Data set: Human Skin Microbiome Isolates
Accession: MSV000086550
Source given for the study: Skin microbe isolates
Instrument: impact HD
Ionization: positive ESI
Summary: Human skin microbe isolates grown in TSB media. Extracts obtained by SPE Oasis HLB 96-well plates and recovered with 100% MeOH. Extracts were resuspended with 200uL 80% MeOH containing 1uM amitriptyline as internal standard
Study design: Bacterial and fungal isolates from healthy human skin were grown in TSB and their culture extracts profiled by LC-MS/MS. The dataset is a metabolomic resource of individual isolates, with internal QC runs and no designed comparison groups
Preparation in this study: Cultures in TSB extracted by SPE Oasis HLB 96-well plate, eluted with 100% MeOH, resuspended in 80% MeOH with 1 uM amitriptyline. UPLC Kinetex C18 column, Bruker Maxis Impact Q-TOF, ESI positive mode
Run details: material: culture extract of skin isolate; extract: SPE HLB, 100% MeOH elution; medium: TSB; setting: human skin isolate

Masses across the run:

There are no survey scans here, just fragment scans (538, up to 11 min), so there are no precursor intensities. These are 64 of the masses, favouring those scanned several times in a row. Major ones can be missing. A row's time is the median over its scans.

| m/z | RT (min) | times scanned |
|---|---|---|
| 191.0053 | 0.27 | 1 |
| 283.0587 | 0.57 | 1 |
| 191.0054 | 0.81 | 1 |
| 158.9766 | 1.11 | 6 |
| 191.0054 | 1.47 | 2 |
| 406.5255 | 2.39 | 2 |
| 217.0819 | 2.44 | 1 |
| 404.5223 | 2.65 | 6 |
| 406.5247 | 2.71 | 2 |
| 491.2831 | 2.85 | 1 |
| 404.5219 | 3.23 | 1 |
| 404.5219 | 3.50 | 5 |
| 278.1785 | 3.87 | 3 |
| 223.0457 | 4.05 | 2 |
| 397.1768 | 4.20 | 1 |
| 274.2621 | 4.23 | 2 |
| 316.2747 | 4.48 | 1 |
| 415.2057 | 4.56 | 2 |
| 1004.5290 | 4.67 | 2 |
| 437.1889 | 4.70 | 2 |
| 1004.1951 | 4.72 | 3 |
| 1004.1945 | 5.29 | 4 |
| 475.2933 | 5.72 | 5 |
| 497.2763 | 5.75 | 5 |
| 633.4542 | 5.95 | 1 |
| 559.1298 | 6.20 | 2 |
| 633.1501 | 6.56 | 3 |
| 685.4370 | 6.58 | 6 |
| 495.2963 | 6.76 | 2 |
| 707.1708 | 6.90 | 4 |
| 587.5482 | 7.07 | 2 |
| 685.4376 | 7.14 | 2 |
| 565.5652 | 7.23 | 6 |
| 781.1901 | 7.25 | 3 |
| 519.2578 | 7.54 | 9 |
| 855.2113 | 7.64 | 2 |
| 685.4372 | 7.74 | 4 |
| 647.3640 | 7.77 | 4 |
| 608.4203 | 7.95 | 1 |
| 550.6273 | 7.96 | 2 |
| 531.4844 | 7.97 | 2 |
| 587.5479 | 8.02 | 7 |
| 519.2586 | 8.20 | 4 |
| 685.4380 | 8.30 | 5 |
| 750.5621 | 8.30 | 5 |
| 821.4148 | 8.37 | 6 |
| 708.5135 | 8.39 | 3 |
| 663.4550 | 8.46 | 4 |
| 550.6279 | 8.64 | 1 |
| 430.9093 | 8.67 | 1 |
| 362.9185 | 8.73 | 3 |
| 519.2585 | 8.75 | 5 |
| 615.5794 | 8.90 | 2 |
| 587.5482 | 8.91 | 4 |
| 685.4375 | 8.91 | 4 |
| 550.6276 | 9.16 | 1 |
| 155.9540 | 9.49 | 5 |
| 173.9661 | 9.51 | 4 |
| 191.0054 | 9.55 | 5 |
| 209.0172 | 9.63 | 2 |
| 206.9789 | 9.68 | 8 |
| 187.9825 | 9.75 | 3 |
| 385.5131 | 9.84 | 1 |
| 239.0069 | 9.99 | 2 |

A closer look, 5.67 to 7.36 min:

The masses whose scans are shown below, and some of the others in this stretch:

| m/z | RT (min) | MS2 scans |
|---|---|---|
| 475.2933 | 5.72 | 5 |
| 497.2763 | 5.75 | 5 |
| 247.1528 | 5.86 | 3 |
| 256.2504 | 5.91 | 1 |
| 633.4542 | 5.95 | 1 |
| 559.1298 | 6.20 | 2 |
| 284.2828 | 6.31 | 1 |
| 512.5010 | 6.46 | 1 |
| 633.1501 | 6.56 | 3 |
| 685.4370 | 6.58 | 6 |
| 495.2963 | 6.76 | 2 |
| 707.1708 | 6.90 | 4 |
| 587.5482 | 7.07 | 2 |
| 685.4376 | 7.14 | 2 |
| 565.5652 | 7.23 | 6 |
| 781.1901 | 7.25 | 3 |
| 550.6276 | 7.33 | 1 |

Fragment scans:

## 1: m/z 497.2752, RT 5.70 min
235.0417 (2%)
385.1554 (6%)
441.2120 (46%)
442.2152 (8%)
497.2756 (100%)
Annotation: Ion formula probably C26H34N8NaO+. This scan alone may not settle the call.
Annotated peaks:
- 441.2120: C22H26N8NaO+
- 497.2756: precursor

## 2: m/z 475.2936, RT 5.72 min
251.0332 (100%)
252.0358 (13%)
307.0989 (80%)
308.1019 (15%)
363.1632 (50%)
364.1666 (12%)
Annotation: Ion formula probably C26H35N8O+. This ion alone may not settle the call. Much of the strong signal is not assigned to this ion.

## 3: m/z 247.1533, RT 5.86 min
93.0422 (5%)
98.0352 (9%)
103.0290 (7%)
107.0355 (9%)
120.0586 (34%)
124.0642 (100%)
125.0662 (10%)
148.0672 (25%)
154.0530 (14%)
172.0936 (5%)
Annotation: No confident formula. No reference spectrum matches.

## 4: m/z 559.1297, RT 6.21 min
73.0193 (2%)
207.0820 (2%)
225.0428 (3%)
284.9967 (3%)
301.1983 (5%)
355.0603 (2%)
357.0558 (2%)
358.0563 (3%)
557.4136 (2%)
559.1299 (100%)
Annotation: Ion formula probably C26H25ClN6NaO3S+. This scan alone may not settle the call.
Candidates for C26H25ClN6O3S [M+Na]+, with the chance of each:
- N#CCCN(C1CCCC1)S(=O)(=O)c1ccc(Nc2ncc3c(n2)-c2ccc(Cl)cc2NC(=O)C3)cc1 0.08
- [C-]#[N+]CCN(C1CCCC1)S(=O)(=O)c1ccc(Nc2ncc3c(n2)-c2ccc(Cl)cc2NC(=O)C3)cc1 0.03
- none of these 0.89
Annotated peaks:
- 207.0820: C10H16NaOS+
- 559.1299: precursor

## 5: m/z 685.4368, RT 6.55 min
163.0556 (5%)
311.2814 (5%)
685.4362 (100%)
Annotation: Ion formula probably C42H63NaO4P+. This scan alone may not settle the call.

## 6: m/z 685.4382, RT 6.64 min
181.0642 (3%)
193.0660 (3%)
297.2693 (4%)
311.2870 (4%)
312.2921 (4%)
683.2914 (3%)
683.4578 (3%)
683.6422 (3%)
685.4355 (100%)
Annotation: Ion formula probably C42H63NaO4P+. This scan alone may not settle the call.

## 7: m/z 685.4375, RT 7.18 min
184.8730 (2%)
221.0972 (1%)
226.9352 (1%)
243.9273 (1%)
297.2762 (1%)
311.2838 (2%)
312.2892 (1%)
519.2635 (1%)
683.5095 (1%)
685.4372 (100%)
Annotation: Ion formula probably C37H67O7P2+. This scan alone may not settle the call.

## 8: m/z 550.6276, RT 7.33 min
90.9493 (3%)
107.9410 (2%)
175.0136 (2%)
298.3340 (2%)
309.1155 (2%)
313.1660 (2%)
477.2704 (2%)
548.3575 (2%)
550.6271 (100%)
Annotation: Likely inorganic or metal-containing ion. This scan alone may not settle the call.

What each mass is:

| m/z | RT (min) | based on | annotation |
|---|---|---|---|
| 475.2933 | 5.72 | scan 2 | tentatively C26H35N8O+ (the spectrum may be mixed) |
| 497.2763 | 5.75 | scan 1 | tentatively C26H34N8NaO+ |
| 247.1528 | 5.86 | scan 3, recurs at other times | not assigned (perhaps background, or a peak's tail) |
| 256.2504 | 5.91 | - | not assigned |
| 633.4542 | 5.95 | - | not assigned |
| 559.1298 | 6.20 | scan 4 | tentatively C26H25ClN6NaO3S+ |
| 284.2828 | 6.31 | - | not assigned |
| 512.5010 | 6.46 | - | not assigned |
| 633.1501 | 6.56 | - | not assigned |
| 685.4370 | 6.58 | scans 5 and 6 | tentatively C42H63NaO4P+ |
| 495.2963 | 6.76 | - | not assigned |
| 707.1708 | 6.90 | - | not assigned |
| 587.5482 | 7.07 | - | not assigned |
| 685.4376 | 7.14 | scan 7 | tentatively C37H67O7P2+ |
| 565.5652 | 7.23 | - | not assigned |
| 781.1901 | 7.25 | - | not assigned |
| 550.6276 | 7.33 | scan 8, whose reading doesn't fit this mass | not assigned |